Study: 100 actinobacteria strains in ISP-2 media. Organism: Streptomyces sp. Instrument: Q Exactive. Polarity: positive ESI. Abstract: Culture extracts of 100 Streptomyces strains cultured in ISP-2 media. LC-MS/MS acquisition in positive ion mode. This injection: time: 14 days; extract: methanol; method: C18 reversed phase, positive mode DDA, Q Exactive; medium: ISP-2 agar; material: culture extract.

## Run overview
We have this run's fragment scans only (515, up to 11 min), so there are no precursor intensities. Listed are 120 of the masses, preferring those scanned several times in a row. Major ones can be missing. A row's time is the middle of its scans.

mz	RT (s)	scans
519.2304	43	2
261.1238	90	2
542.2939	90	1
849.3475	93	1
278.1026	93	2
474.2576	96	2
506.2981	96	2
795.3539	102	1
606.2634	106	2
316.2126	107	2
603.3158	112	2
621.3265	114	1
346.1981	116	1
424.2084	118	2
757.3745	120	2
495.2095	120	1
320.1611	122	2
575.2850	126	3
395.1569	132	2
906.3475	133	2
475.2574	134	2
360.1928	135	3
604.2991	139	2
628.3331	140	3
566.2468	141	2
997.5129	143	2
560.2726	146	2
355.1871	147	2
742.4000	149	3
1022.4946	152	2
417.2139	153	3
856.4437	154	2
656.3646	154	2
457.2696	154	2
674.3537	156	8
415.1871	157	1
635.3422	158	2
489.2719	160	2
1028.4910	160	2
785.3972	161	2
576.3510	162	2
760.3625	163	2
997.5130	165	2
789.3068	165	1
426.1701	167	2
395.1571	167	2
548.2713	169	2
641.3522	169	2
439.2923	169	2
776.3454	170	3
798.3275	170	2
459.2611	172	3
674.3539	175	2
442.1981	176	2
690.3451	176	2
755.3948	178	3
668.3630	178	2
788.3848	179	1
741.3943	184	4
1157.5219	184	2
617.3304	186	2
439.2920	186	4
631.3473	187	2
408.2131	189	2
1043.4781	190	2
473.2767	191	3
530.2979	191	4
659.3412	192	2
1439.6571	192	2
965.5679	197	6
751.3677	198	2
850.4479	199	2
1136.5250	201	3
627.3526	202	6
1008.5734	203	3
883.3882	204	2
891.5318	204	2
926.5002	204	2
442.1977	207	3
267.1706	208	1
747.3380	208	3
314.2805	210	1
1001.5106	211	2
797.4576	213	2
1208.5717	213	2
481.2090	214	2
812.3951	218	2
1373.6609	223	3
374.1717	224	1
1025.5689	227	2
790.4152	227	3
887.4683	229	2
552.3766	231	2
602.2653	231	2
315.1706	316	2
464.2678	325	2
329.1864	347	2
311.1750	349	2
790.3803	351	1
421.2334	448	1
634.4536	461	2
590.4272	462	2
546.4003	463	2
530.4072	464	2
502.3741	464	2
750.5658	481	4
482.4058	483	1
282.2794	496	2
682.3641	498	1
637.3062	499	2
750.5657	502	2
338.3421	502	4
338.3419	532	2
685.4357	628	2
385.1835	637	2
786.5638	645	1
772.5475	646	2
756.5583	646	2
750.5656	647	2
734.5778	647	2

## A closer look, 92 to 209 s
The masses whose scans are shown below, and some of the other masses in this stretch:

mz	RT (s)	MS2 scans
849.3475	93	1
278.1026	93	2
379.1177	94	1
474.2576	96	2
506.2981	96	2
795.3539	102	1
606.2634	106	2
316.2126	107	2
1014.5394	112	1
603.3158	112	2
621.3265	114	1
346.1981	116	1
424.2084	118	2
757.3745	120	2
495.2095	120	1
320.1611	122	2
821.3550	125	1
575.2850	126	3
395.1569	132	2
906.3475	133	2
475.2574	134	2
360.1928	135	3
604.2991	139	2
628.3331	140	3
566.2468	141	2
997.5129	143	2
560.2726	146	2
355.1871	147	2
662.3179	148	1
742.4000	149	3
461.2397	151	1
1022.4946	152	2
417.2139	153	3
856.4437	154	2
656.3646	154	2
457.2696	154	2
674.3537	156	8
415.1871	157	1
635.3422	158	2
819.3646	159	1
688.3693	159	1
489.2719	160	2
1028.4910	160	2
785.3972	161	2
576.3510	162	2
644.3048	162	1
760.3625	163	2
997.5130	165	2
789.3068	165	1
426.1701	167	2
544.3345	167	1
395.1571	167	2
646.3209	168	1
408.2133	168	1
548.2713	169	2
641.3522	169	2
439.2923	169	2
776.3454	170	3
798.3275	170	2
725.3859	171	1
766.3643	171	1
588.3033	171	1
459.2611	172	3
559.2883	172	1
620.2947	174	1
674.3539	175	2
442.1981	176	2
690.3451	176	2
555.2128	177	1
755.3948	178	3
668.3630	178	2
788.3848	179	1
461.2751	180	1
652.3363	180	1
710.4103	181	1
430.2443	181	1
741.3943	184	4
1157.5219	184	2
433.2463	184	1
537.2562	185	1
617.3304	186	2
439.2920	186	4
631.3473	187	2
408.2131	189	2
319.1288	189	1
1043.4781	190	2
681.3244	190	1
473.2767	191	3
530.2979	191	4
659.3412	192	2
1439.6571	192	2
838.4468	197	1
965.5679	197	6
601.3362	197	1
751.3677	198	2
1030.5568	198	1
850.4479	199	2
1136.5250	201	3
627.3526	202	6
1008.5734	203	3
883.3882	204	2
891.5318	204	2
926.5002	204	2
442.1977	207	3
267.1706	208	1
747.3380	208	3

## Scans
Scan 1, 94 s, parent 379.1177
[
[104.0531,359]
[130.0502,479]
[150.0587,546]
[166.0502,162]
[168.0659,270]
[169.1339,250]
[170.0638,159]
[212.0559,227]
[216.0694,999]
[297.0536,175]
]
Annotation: Best ion formula, uncertain: C14H23N2O8S+. (p = 0.58).
Fragment ions: 297.0536 = C12H13N2O5S+; 216.0694 = C9H14NO3S+ (loss of C5H9NO5); 212.0559 = C9H10NO5+ (loss of C5H13NO3S); 170.0638 = C8H12NOS+; 169.1339 = C9H17N2O+; 168.0659 = C8H10NO3+; 166.0502 = C8H8NO3+; 150.0587 = C5H12NO2S+; 130.0502 = C5H8NO3+; 104.0531 = C4H10NS+

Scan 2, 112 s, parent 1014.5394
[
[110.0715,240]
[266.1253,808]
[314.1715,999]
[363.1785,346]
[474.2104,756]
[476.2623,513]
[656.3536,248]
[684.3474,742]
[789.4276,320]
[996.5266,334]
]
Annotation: Precursor loses H2O to 996.5266.

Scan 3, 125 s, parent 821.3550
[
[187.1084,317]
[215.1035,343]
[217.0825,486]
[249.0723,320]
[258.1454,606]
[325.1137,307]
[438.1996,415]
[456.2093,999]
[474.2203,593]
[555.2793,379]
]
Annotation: No confident match or formula.

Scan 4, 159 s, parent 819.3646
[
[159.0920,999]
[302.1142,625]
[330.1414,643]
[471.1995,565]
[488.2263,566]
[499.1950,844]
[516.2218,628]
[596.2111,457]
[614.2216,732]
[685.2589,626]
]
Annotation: Small ions: 159.0920 C10H11N2+. Often a marker: 159.0920 (tryptophan immonium); isomers are possible.

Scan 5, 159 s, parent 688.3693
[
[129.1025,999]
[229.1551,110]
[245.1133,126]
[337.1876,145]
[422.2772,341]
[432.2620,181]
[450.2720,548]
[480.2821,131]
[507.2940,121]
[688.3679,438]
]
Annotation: Unassigned.

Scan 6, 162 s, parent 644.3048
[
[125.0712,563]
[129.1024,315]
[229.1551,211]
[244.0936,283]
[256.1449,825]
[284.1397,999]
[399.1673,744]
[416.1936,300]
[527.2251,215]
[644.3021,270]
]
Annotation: C30H42N7O9+; most likely C30H41N7O9 as [M+H]+. No structure assigned. (p = 0.98).
Fragment ions: 644.3021 = C30H42N7O9+ precursor; 399.1673 = C20H23N4O5+; 284.1397 = C16H18N3O2+; 256.1449 = C15H18N3O+; 229.1551 = C11H21N2O3+; 125.0712 = C6H9N2O+
Ranked candidates for C30H41N7O9 [M+H]+: CC(C)C(NC(=O)C(CCC(N)=O)NC(=O)C(CC(=O)O)NC(=O)C(Cc1c[nH]c2ccccc12)NC(=O)C1CCCN1)C(=O)O (in silico) (0.21); not listed (0.79)

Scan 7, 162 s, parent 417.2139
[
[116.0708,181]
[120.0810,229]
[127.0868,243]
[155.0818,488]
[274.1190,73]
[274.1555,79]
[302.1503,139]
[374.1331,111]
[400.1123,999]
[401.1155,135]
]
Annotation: C21H29N4O5+; most likely C21H28N4O5 as [M+H]+. No structure assigned. (p = 0.91).
Fragment ions: 302.1503 = C16H20N3O3+ (loss of C5H9NO2); 274.1555 = C15H20N3O2+ (loss of C6H9NO3); 274.1190 = C14H16N3O3+ (loss of C7H13NO2); 155.0818 = C7H11N2O2+; 127.0868 = C6H11N2O+; 116.0708 = C5H10NO2+
Ranked candidates for C21H28N4O5 [M+H]+: NCC(=O)N1CCCC1C(=O)NC(Cc1ccccc1)C(=O)N1CCCC1C(=O)O (in silico) (0.16); not listed (0.84)

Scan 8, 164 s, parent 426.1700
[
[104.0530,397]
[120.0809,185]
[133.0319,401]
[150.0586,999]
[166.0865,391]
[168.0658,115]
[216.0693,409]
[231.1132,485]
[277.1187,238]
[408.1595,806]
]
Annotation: Composition C19H28N3O6S+; not identified further. (p = 1.00).
Fragment ions: 408.1595 = C19H26N3O5S+ (loss of H2O); 277.1187 = C14H17N2O4+ (loss of C5H11NO2S); 231.1132 = C13H15N2O2+ (loss of C6H13NO4S); 216.0693 = C9H14NO3S+; 168.0658 = C8H10NO3+; 166.0865 = C9H12NO2+; 150.0586 = C5H12NO2S+; 133.0319 = C5H9O2S+; 104.0530 = C4H10NS+

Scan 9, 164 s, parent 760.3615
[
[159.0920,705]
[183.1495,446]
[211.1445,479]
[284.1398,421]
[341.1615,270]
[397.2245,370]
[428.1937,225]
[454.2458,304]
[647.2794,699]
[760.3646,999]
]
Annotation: C34H50N9O11+; most likely C34H49N9O11 as [M+H]+. No structure assigned. (p = 0.98).
Fragment ions: 760.3646 = C34H50N9O11+ precursor; 397.2245 = C22H29N4O3+; 341.1615 = C18H21N4O3+; 284.1398 = C16H18N3O2+; 211.1445 = C11H19N2O2+; 183.1495 = C10H19N2O+; 159.0920 = C10H11N2+

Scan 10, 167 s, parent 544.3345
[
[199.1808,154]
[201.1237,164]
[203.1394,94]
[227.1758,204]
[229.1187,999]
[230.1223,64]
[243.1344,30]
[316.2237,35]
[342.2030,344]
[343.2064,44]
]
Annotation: C25H46N5O8+; most likely C25H45N5O8 as [M+H]+. No structure assigned. (p = 0.99).
Fragment ions: 342.2030 = C16H28N3O5+; 229.1187 = C10H17N2O4+; 227.1758 = C12H23N2O2+; 203.1394 = C9H19N2O3+; 201.1237 = C9H17N2O3+; 199.1808 = C11H23N2O+

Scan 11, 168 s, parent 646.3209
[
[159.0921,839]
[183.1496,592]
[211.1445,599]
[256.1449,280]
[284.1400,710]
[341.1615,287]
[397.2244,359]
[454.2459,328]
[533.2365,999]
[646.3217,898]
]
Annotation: C30H44N7O9+; most likely C30H43N7O9 as [M+H]+. No structure assigned. (p = 0.99). Class: Polypeptides.
Fragment ions: 646.3217 = C30H44N7O9+ precursor; 397.2244 = C22H29N4O3+; 341.1615 = C18H21N4O3+; 284.1400 = C16H18N3O2+; 256.1449 = C15H18N3O+; 211.1445 = C11H19N2O2+; 183.1496 = C10H19N2O+; 159.0921 = C10H11N2+

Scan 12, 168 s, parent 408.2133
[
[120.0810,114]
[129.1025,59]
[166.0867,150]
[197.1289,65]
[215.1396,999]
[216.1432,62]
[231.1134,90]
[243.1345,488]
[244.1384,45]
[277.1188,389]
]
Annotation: C20H30N3O6+; most likely C20H29N3O6 as [M+H]+. No structure assigned. (p = 1.00).
Fragment ions: 277.1188 = C14H17N2O4+ (loss of C6H13NO2); 243.1345 = C11H19N2O4+ (loss of C9H11NO2); 231.1134 = C13H15N2O2+ (loss of C7H15NO4); 215.1396 = C10H19N2O3+ (loss of C10H11NO3); 197.1289 = C10H17N2O2+; 166.0867 = C9H12NO2+

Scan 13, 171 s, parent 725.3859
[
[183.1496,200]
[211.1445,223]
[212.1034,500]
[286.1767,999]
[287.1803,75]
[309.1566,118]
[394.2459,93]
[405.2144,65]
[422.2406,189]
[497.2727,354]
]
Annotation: C32H53N8O11+; most likely C32H52N8O11 as [M+H]+. No structure assigned. (p = 0.95).
Fragment ions: 405.2144 = C20H29N4O5+; 394.2459 = C19H32N5O4+; 212.1034 = C9H14N3O3+; 211.1445 = C11H19N2O2+; 183.1496 = C10H19N2O+

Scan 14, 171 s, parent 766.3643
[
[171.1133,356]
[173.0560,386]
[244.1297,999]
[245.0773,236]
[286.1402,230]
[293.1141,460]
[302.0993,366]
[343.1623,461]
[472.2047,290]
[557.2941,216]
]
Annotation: No annotation.

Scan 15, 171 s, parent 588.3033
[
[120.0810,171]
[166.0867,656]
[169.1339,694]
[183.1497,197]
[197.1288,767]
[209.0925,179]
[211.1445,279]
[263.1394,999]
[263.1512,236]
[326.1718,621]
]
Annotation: C29H42N5O8+; most likely C29H41N5O8 as [M+H]+. No structure assigned. (p = 0.99).
Fragment ions: 326.1718 = C15H24N3O5+; 263.1512 = C13H19N4O2+; 263.1394 = C14H19N2O3+; 211.1445 = C11H19N2O2+; 209.0925 = C10H13N2O3+; 197.1288 = C10H17N2O2+; 183.1497 = C10H19N2O+; 169.1339 = C9H17N2O+; 166.0867 = C9H12NO2+
Ranked candidates for C29H41N5O8 [M+H]+: CC(C)C(NC(=O)C1CCCN1)C(=O)NC(CCC(=O)O)C(=O)N1CCCC1C(=O)NC(Cc1ccccc1)C(=O)O (0.49); not listed (0.51)

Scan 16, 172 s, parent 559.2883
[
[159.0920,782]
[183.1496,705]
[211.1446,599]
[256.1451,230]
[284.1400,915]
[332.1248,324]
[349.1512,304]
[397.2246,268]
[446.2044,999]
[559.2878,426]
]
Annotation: Best ion formula, uncertain: C25H40N6NaO7+. Another ion of the same compound would help confirm this. (p = 0.54).
Fragment ions: 559.2878 = C25H40N6NaO7+ precursor; 397.2246 = C22H29N4O3+; 332.1248 = C16H18N3O5+; 256.1451 = C15H18N3O+; 183.1496 = C10H19N2O+; 159.0920 = C10H11N2+

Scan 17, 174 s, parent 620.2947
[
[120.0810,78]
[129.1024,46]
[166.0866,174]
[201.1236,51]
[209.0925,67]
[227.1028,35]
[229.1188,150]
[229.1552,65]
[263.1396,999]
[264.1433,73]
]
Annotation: Composition C29H42N5O10+; not identified further. (p = 1.00).
Fragment ions: 263.1396 = C14H19N2O3+; 229.1552 = C11H21N2O3+; 229.1188 = C10H17N2O4+; 209.0925 = C10H13N2O3+; 201.1236 = C9H17N2O3+; 166.0866 = C9H12NO2+

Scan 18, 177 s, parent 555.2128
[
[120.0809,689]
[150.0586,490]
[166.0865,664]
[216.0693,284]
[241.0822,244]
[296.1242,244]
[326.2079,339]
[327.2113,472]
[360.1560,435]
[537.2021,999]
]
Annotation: Precursor loses H2O to 537.2021. Tentative formulas, best first: C24H35N4O9S+ 0.16.

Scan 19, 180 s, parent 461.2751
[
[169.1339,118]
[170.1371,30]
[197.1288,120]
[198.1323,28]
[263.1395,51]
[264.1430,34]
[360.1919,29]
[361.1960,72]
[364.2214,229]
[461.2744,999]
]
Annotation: C22H38N4NaO5+; most likely C22H38N4O5 as [M+Na]+. No structure assigned. (p = 0.98).
Fragment ions: 461.2744 = C22H38N4NaO5+ precursor; 361.1960 = C17H28N3NaO4+•; 360.1919 = C19H26N3O4+; 263.1395 = C14H19N2O3+ (loss of C8H19N2NaO2); 197.1288 = C10H17N2O2+; 169.1339 = C9H17N2O+

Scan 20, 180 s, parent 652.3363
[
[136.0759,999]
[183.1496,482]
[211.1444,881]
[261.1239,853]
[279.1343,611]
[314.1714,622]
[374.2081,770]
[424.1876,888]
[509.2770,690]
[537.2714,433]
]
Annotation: Small ions: 136.0759 C8H10NO+. Often a marker: 136.0759 (tyrosine immonium); isomers are possible.

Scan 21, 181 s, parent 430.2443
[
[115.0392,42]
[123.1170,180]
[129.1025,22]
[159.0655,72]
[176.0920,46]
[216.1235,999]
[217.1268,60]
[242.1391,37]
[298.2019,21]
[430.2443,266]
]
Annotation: [M+H]+ of C21H35NO8, probably COC(=O)CCC(=O)OCCN1C(C)(C)CC(OC(=O)CCC(=O)OC)CC1(C)C. (p = 0.77).
Fragment ions: 430.2443 = C21H36NO8+ precursor; 216.1235 = C10H18NO4+; 176.0920 = C7H14NO4+; 159.0655 = C7H11O4+ from *CCOC(=O)CCC(=O)OC; 123.1170 = C9H15+; 115.0392 = C5H7O3+ from *C(=O)CCC(=O)OC
Ranked candidates for C21H35NO8 [M+H]+: COC(=O)CCC(=O)OCCN1C(C)(C)CC(OC(=O)CCC(=O)OC)CC1(C)C (0.77); not listed (0.23)

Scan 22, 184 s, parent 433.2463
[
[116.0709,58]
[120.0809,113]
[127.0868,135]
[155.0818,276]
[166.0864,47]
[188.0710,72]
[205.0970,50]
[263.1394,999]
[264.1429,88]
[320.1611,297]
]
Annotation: Small ions: 155.0818 C7H11N2O2+, 127.0868 C6H11N2O+, 116.0709 C5H10NO2+.

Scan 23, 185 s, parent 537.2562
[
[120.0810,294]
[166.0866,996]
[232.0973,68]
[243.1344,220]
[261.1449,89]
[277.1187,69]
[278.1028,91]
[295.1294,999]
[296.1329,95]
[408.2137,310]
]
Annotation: C25H37N4O9+; most likely C25H36N4O9 as [M+H]+. No structure assigned. (p = 1.00).
Fragment ions: 408.2137 = C20H30N3O6+ (loss of C5H7NO3); 295.1294 = C14H19N2O5+; 278.1028 = C14H16NO5+; 277.1187 = C14H17N2O4+; 261.1449 = C11H21N2O5+; 243.1344 = C11H19N2O4+; 232.0973 = C13H14NO3+; 166.0866 = C9H12NO2+

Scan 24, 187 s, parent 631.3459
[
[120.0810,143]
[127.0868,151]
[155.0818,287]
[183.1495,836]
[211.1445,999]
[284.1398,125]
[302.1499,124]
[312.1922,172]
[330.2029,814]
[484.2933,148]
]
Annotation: C31H47N6O8+; most likely C31H46N6O8 as [M+H]+. No structure assigned. (p = 0.95).
Fragment ions: 484.2933 = C26H38N5O4+ (loss of C5H9NO4); 330.2029 = C15H28N3O5+; 312.1922 = C15H26N3O4+; 302.1499 = C16H20N3O3+; 284.1398 = C16H18N3O2+; 211.1445 = C11H19N2O2+; 183.1495 = C10H19N2O+; 155.0818 = C7H11N2O2+; 127.0868 = C6H11N2O+

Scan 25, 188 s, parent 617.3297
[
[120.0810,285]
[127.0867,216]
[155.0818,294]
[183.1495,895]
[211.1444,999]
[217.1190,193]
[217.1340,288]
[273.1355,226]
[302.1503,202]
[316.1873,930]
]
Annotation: C30H45N6O8+; most likely C30H44N6O8 as [M+H]+. No structure assigned. (p = 0.94).
Fragment ions: 316.1873 = C14H26N3O5+; 302.1503 = C16H20N3O3+; 273.1355 = C14H17N4O2+; 217.1340 = C13H17N2O+; 211.1444 = C11H19N2O2+; 183.1495 = C10H19N2O+; 155.0818 = C7H11N2O2+; 127.0867 = C6H11N2O+
Ranked candidates for C30H44N6O8 [M+H]+: CC(C)CC(NC(=O)C1CCCN1C(=O)C(Cc1ccccc1)NC(=O)C1CCCN1C(=O)CN)C(=O)NC(CO)C(=O)O (in silico) (0.08); CCC(C)C(NC(=O)C1CCCN1C(=O)C(Cc1ccccc1)NC(=O)C1CCCN1C(=O)CN)C(=O)NC(CO)C(=O)O (in silico) (0.08); not listed (0.84)

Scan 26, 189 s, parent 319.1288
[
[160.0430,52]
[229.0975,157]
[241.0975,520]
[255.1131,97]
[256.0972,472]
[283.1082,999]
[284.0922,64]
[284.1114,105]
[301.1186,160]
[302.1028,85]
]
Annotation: C16H19N2O5+; most likely C16H18N2O5 as [M+H]+. No structure assigned. (p = 0.98).
Fragment ions: 302.1028 = C16H16NO5+ (loss of NH3); 301.1186 = C16H17N2O4+ (loss of H2O); 284.0922 = C16H14NO4+ (loss of H2O + NH3); 283.1082 = C16H15N2O3+ (loss of 2 H2O); 256.0972 = C15H14NO3+ (loss of CH5NO2); 255.1131 = C15H15N2O2+ (loss of CH2O2 + H2O); 241.0975 = C14H13N2O2+ (loss of C2H6O3); 229.0975 = C13H13N2O2+ (loss of C3H6O3)
Ranked candidates for C16H18N2O5 [M+H]+: C=CC1=C(C)C(=O)NC1(O)C=C1NC(=O)C(CCC(=O)O)=C1C (0.19); C=CC1=C(C)C(=O)NC1=CC1(O)NC(=O)C(CCC(=O)O)=C1C (0.08); C=CC1=C(C)C(O)(C=C2NC(=O)C(CCC(=O)O)=C2C)NC1=O (0.06); not listed (0.67)

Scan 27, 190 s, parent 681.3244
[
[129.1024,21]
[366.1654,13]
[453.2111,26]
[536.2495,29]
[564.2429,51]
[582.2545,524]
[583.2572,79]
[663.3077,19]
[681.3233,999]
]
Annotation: C32H46N6NaO9+; most likely C32H46N6O9 as [M+Na]+. No structure assigned. (p = 0.84)

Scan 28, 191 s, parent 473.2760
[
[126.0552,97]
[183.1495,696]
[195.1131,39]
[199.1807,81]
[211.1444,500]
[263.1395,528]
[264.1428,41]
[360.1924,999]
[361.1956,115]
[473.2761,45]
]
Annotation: C25H37N4O5+; most likely C25H36N4O5 as [M+H]+. No structure assigned. (p = 0.97). Class: Polypeptides.
Fragment ions: 473.2761 = C25H37N4O5+ precursor; 360.1924 = C19H26N3O4+ (loss of C6H11NO); 263.1395 = C14H19N2O3+; 211.1444 = C11H19N2O2+; 199.1807 = C11H23N2O+; 183.1495 = C10H19N2O+; 126.0552 = C6H8NO2+
Ranked candidates for C25H36N4O5 [M+H]+: CCC(C)C(N)C(=O)N1CCCC1C(=O)N1CCCC1C(=O)NC(Cc1ccccc1)C(=O)O (in silico) (0.06); CC(C)CC(N)C(=O)N1CCCC1C(=O)N1CCCC1C(=O)NC(Cc1ccccc1)C(=O)O (in silico) (0.05); not listed (0.89)

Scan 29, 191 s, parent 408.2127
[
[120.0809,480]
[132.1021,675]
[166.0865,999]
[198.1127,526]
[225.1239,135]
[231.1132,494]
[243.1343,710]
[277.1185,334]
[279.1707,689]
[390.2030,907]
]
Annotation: C20H30N3O6+; most likely C20H29N3O6 as [M+H]+. No structure assigned. (p = 1.00). Class: Carboxylic acids and derivatives.
Fragment ions: 390.2030 = C20H28N3O5+ (loss of H2O); 279.1707 = C15H23N2O3+ (loss of C5H7NO3); 277.1185 = C14H17N2O4+ (loss of C6H13NO2); 243.1343 = C11H19N2O4+ (loss of C9H11NO2); 231.1132 = C13H15N2O2+ (loss of C7H15NO4); 225.1239 = C11H17N2O3+ (loss of C9H13NO3); 198.1127 = C10H16NO3+; 166.0865 = C9H12NO2+; 132.1021 = C6H14NO2+
Ranked candidates for C20H29N3O6 [M+H]+: CC(C)CC(NC(=O)CCC(N)C(=O)NC(Cc1ccccc1)C(=O)O)C(=O)O (in silico) (0.09); CCC(C)C(NC(=O)CCC(N)C(=O)O)C(=O)NC(Cc1ccccc1)C(=O)O (0.06); not listed (0.85)

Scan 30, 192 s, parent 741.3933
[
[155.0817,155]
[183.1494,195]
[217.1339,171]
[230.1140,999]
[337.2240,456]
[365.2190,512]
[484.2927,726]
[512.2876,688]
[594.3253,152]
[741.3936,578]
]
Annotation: [M+H]+ of C36H52N8O9; a weak lead is CCC(C)C(NC(=O)C1CCCN1C(=O)CNC(=O)C1CCCN1C(=O)C(N)Cc1ccccc1)C(=O)N1CCCC1C(=O)NC(CC(N)=O)C(=O)O or something close to it. (p = 0.55).
Fragment ions: 741.3936 = C36H53N8O9+ precursor; 594.3253 = C27H44N7O8+ (loss of C9H9NO); 217.1339 = C13H17N2O+; 183.1494 = C10H19N2O+; 155.0817 = C7H11N2O2+

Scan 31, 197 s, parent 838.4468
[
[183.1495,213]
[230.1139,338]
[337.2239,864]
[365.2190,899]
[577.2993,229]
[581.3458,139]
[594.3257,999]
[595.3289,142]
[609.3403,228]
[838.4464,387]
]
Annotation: [M+H]+ of C41H59N9O10; a weak lead is CCC(C)C(NC(=O)C1CCCN1C(=O)CNC(=O)C1CCCN1C(=O)C(Cc1ccccc1)NC(=O)C1CCCN1)C(=O)N1CCCC1C(=O)NC(CC(N)=O)C(=O)O or something close to it. (p = 0.52).
Fragment ions: 838.4464 = C41H60N9O10+ precursor; 183.1495 = C10H19N2O+

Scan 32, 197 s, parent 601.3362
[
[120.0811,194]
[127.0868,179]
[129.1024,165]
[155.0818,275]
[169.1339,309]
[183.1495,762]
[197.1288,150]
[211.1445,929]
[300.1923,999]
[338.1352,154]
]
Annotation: Small ions: 169.1339 C9H17N2O+, 155.0818 C7H11N2O2+, 127.0868 C6H11N2O+.

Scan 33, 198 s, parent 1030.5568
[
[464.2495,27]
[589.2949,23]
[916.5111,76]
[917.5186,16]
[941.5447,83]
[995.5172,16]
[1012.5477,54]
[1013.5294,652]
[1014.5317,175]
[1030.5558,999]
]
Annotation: [M+Na]+ of C46H77N11O14; a weak lead is CCC(C)C(NC(=O)C(CCC(=O)O)NC(=O)C(CC(C)C)NC(=O)C(CCC(N)=O)NC(=O)C1CCCN1C(=O)C(N)C(C)C)C(=O)NC(C(=O)N1CCCC1C(=O)NC(CC(N)=O)C(=O)O)C(C)C or something close to it. Another ion of the same compound would help confirm this. (p = 0.51).
Fragment ions: 1030.5558 = C46H77N11NaO14+ precursor; 1013.5294 = C46H74N10NaO14+ (loss of NH3); 1012.5477 = C46H75N11NaO13+ (loss of H2O)

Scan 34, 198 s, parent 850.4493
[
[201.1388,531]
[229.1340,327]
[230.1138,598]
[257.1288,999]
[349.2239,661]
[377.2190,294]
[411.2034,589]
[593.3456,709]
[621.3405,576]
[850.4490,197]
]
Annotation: Best ion formula, uncertain: C42H60N9O10+. (p = 0.59).
Fragment ions: 850.4490 = C42H60N9O10+ precursor; 257.1288 = C15H17N2O2+; 229.1340 = C14H17N2O+; 201.1388 = C13H17N2+

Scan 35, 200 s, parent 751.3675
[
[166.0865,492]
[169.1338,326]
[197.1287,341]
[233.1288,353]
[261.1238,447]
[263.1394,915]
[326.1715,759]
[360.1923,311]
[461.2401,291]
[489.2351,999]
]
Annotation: [M+H]+ of C38H50N6O10; probably CC(C)C(NC(=O)C1CCCN1C(=O)C(N)Cc1ccc(O)cc1)C(=O)NC(CCC(=O)O)C(=O)N1CCCC1C(=O)NC(Cc1ccccc1)C(=O)O or a near isomer. (p = 0.79).
Fragment ions: 489.2351 = C24H33N4O7+; 360.1923 = C19H26N3O4+; 326.1715 = C15H24N3O5+; 263.1394 = C14H19N2O3+; 261.1238 = C14H17N2O3+; 233.1288 = C13H17N2O2+; 197.1287 = C10H17N2O2+; 169.1338 = C9H17N2O+; 166.0865 = C9H12NO2+

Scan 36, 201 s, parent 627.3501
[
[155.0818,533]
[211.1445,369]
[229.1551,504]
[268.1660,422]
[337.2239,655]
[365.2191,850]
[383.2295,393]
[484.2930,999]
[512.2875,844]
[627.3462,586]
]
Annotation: C32H47N6O7+; most likely C32H46N6O7 as [M+H]+. No structure assigned. (p = 0.85). Class: Polypeptides.
Fragment ions: 627.3462 = C32H47N6O7+ precursor; 512.2875 = C27H38N5O5+ (loss of C5H9NO2); 484.2930 = C26H38N5O4+ (loss of C6H9NO3); 383.2295 = C18H31N4O5+; 365.2191 = C18H29N4O4+; 268.1660 = C13H22N3O3+; 229.1551 = C11H21N2O3+; 211.1445 = C11H19N2O2+; 155.0818 = C7H11N2O2+
Ranked candidates for C32H46N6O7 [M+H]+: CCC(C)C(NC(=O)C1CCCN1C(=O)CNC(=O)C1CCCN1C(=O)C(N)Cc1ccccc1)C(=O)N1CCCC1C(=O)O (in silico) (0.07); CC(C)CC(NC(=O)C1CCCN1C(=O)CNC(=O)C1CCCN1C(=O)C(N)Cc1ccccc1)C(=O)N1CCCC1C(=O)O (in silico) (0.05); not listed (0.88)

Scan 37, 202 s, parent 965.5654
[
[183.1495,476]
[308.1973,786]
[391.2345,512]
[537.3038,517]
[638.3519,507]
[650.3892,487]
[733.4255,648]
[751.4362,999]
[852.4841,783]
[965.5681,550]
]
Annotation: C45H77N10O13+; most likely C45H76N10O13 as [M+H]+. No structure assigned. (p = 0.85).
Fragment ions: 965.5681 = C45H77N10O13+ precursor; 308.1973 = C16H26N3O3+; 183.1495 = C10H19N2O+
Ranked candidates for C45H76N10O13 [M+H]+: CCC(C)C(N)C(=O)N1CCCC1C(=O)N1CCCC1C(=O)NC(CC(C)C)C(=O)NC(C(=O)NC(CCC(N)=O)C(=O)NC(C(=O)N1CCCC1C(=O)NC(C(=O)O)C(C)C)C(C)O)C(C)O (0.51); not listed (0.49)

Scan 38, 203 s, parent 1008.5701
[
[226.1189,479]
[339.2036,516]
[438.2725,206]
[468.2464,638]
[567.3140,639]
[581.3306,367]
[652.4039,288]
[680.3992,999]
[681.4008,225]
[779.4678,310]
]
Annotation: Appears at about the same time as scan 33, and the two masses fit one molecule, C46H77N11O14, as [M+Na]+ there and [M+H]+ here. [M+H]+ of C46H77N11O14; a weak lead is CCC(C)C(NC(=O)C(CCC(=O)O)NC(=O)C(CC(C)C)NC(=O)C(CCC(N)=O)NC(=O)C1CCCN1C(=O)C(N)C(C)C)C(=O)NC(C(=O)N1CCCC1C(=O)NC(CC(N)=O)C(=O)O)C(C)C or something close to it. (p = 0.51).
Fragment ions: 226.1189 = C10H16N3O3+
Ranked candidates for C46H77N11O14 [M+H]+: CCC(C)C(NC(=O)C(CCC(=O)O)NC(=O)C(CC(C)C)NC(=O)C(CCC(N)=O)NC(=O)C1CCCN1C(=O)C(N)C(C)C)C(=O)NC(C(=O)N1CCCC1C(=O)NC(CC(N)=O)C(=O)O)C(C)C (0.26); not listed (0.74)

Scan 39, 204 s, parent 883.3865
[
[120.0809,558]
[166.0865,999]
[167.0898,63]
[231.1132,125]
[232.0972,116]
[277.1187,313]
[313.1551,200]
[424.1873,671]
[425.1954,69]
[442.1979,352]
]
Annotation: Best ion formula, uncertain: C46H55N6O12+. Another ion of the same compound would help confirm this. (p = 0.79).
Fragment ions: 442.1979 = C23H28N3O6+; 313.1551 = C18H21N2O3+; 232.0972 = C13H14NO3+; 231.1132 = C13H15N2O2+; 166.0865 = C9H12NO2+

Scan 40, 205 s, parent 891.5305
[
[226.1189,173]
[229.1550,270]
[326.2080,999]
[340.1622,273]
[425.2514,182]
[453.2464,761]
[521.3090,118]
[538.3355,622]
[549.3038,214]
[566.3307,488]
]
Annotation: [M+H]+ of C42H70N10O11; a weak lead is CCC(C)C(NC(=O)C(CC(N)=O)NC(=O)C(CCC(N)=O)NC(=O)C1CCCN1C(=O)C(N)CC(C)C)C(=O)N1CCCC1C(=O)N1CCCC1C(=O)NC(CC(C)C)C(=O)O or something close to it. (p = 0.51).
Fragment ions: 229.1550 = C11H21N2O3+; 226.1189 = C10H16N3O3+
Ranked candidates for C42H70N10O11 [M+H]+: CCC(C)C(NC(=O)C(CC(N)=O)NC(=O)C(CCC(N)=O)NC(=O)C1CCCN1C(=O)C(N)CC(C)C)C(=O)N1CCCC1C(=O)N1CCCC1C(=O)NC(CC(C)C)C(=O)O (0.13); not listed (0.87)

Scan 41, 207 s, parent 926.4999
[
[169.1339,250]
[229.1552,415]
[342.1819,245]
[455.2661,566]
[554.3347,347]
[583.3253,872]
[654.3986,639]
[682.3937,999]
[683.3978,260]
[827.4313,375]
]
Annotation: [M+H]+ of C45H67N9O12; a weak lead is CCC(C)C(NC(=O)C(Cc1ccccc1)NC(=O)C1CCCN1C(=O)C1CCCN1C(=O)C(N)C(C)C)C(=O)NC(CCC(N)=O)C(=O)N1CCCC1C(=O)NC(CCC(=O)O)C(=O)O or something close to it. (p = 0.51).
Fragment ions: 827.4313 = C40H59N8O11+ (loss of C5H9NO); 342.1819 = C19H24N3O3+; 229.1552 = C11H21N2O3+; 169.1339 = C9H17N2O+

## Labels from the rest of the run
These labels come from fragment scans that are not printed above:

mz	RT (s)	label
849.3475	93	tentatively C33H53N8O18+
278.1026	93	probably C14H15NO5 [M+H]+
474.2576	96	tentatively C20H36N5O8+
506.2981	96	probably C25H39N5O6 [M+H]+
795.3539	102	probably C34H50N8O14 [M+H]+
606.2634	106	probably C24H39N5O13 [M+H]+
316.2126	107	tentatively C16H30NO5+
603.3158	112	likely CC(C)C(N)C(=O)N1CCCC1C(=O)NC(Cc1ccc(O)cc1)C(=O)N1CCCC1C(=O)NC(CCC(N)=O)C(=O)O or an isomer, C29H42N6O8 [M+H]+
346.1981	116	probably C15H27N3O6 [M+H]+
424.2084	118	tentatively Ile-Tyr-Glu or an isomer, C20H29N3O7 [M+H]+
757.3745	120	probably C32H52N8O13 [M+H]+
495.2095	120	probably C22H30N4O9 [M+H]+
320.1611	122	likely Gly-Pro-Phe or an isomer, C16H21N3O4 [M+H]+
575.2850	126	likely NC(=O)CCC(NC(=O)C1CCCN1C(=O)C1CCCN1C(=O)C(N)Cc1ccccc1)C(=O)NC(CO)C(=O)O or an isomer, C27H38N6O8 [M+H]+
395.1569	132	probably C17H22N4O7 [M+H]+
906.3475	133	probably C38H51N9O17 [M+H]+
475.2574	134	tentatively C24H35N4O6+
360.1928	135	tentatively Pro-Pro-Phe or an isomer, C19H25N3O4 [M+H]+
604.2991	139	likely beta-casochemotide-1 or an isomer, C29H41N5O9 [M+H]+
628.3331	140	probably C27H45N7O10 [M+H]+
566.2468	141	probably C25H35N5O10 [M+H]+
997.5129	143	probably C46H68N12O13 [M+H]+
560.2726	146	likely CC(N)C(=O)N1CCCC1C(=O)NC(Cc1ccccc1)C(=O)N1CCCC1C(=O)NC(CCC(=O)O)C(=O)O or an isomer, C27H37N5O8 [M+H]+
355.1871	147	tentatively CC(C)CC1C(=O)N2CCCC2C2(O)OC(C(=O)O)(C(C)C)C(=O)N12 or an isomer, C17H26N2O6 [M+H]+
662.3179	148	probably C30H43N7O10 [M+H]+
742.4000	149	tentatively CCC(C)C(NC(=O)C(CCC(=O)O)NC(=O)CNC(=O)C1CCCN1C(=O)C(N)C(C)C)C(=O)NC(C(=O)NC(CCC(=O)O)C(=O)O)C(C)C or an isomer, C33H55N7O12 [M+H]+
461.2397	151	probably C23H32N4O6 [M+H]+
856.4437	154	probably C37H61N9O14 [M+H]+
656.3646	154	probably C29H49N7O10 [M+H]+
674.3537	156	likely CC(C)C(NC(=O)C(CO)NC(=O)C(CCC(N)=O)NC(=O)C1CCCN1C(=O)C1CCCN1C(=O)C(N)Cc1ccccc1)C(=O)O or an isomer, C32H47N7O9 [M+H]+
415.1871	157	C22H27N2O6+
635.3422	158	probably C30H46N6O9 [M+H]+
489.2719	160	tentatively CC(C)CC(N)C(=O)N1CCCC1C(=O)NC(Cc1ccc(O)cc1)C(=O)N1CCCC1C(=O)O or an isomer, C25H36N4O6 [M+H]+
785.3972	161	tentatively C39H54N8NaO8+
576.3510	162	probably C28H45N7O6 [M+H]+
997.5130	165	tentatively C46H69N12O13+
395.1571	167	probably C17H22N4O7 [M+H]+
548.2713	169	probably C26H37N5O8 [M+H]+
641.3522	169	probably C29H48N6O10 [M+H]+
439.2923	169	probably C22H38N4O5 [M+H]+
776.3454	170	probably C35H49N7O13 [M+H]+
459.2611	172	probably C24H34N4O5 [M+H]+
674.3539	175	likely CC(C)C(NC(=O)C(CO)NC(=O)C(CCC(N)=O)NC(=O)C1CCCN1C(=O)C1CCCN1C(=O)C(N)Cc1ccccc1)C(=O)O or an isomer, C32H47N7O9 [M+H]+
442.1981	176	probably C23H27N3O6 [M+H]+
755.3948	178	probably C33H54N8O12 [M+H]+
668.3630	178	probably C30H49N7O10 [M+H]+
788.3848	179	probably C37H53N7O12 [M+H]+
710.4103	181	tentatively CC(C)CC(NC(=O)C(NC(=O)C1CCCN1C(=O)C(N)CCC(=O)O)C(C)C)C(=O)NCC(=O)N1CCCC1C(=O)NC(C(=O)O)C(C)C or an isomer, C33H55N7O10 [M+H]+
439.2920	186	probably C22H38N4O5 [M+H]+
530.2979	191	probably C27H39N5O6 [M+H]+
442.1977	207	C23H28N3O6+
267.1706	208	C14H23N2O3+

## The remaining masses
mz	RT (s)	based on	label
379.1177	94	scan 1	tentatively C14H23N2O8S+
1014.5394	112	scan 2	unlabelled
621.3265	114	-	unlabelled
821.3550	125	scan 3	unlabelled
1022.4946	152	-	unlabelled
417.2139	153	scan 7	probably C21H28N4O5 [M+H]+
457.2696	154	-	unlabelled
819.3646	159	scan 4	unlabelled
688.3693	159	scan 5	unlabelled
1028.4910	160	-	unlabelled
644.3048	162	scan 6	probably C30H41N7O9 [M+H]+
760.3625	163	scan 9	probably C34H49N9O11 [M+H]+
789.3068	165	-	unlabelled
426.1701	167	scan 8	C19H28N3O6S+
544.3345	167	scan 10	probably C25H45N5O8 [M+H]+
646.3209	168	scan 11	probably C30H43N7O9 [M+H]+
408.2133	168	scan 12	probably C20H29N3O6 [M+H]+
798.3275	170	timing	probably [M+Na]+ of the molecule that gives 776.3454 (C35H49N7O13)
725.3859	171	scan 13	probably C32H52N8O11 [M+H]+
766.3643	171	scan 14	unlabelled
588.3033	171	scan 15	probably C29H41N5O8 [M+H]+
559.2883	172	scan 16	tentatively C25H40N6NaO7+
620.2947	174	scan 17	C29H42N5O10+
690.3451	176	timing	probably [M+Na]+ of the molecule that gives 668.3630 (C30H49N7O10)
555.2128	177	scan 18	unlabelled
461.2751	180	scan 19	probably C22H38N4O5 [M+Na]+
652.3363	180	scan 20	unlabelled
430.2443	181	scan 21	likely COC(=O)CCC(=O)OCCN1C(C)(C)CC(OC(=O)CCC(=O)OC)CC1(C)C, C21H35NO8 [M+H]+, usually a lab contaminant
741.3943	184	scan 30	tentatively CCC(C)C(NC(=O)C1CCCN1C(=O)CNC(=O)C1CCCN1C(=O)C(N)Cc1ccccc1)C(=O)N1CCCC1C(=O)NC(CC(N)=O)C(=O)O or an isomer, C36H52N8O9 [M+H]+
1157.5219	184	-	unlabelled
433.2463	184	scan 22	unlabelled
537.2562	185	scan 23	probably C25H36N4O9 [M+H]+
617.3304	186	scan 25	probably C30H44N6O8 [M+H]+
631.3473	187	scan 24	probably C31H46N6O8 [M+H]+
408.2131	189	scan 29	probably C20H29N3O6 [M+H]+
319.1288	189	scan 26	probably C16H18N2O5 [M+H]+
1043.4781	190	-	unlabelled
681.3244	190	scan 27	probably C32H46N6O9 [M+Na]+
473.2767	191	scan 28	probably C25H36N4O5 [M+H]+
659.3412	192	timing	probably [M+H]+ of the molecule that gives 681.3244 (C32H46N6O9)
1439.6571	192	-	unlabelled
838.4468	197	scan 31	tentatively CCC(C)C(NC(=O)C1CCCN1C(=O)CNC(=O)C1CCCN1C(=O)C(Cc1ccccc1)NC(=O)C1CCCN1)C(=O)N1CCCC1C(=O)NC(CC(N)=O)C(=O)O or an isomer, C41H59N9O10 [M+H]+
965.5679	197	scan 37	probably C45H76N10O13 [M+H]+
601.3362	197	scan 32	unlabelled
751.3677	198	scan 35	likely CC(C)C(NC(=O)C1CCCN1C(=O)C(N)Cc1ccc(O)cc1)C(=O)NC(CCC(=O)O)C(=O)N1CCCC1C(=O)NC(Cc1ccccc1)C(=O)O or an isomer, C38H50N6O10 [M+H]+
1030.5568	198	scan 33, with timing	probably [M+Na]+ of the molecule that gives 1008.5734 (C46H77N11O14)
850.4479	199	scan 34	tentatively C42H60N9O10+
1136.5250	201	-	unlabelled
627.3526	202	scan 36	probably C32H46N6O7 [M+H]+
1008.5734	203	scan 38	tentatively CCC(C)C(NC(=O)C(CCC(=O)O)NC(=O)C(CC(C)C)NC(=O)C(CCC(N)=O)NC(=O)C1CCCN1C(=O)C(N)C(C)C)C(=O)NC(C(=O)N1CCCC1C(=O)NC(CC(N)=O)C(=O)O)C(C)C or an isomer, C46H77N11O14 [M+H]+
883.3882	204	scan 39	tentatively C46H55N6O12+
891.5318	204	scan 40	tentatively CCC(C)C(NC(=O)C(CC(N)=O)NC(=O)C(CCC(N)=O)NC(=O)C1CCCN1C(=O)C(N)CC(C)C)C(=O)N1CCCC1C(=O)N1CCCC1C(=O)NC(CC(C)C)C(=O)O or an isomer, C42H70N10O11 [M+H]+
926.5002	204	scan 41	tentatively CCC(C)C(NC(=O)C(Cc1ccccc1)NC(=O)C1CCCN1C(=O)C1CCCN1C(=O)C(N)C(C)C)C(=O)NC(CCC(N)=O)C(=O)N1CCCC1C(=O)NC(CCC(=O)O)C(=O)O or an isomer, C45H67N9O12 [M+H]+
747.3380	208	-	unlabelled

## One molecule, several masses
- At 170 s, 2 masses probably come from one molecule, C35H49N7O13: 776.3454 [M+H]+ and 798.3275 [M+Na]+.
- At 178 s, 2 masses probably come from one molecule, C30H49N7O10: 668.3630 [M+H]+ and 690.3451 [M+Na]+.
- At 190 s, 2 masses probably come from one molecule, C32H46N6O9: 681.3244 [M+Na]+ and 659.3412 [M+H]+.
- At 203 s, 2 masses probably come from one molecule, tentatively CCC(C)C(NC(=O)C(CCC(=O)O)NC(=O)C(CC(C)C)NC(=O)C(CCC(N)=O)NC(=O)C1CCCN1C(=O)C(N)C(C)C)C(=O)NC(C(=O)N1CCCC1C(=O)NC(CC(N)=O)C(=O)O)C(C)C or an isomer (C46H77N11O14): 1008.5734 [M+H]+ and 1030.5568 [M+Na]+.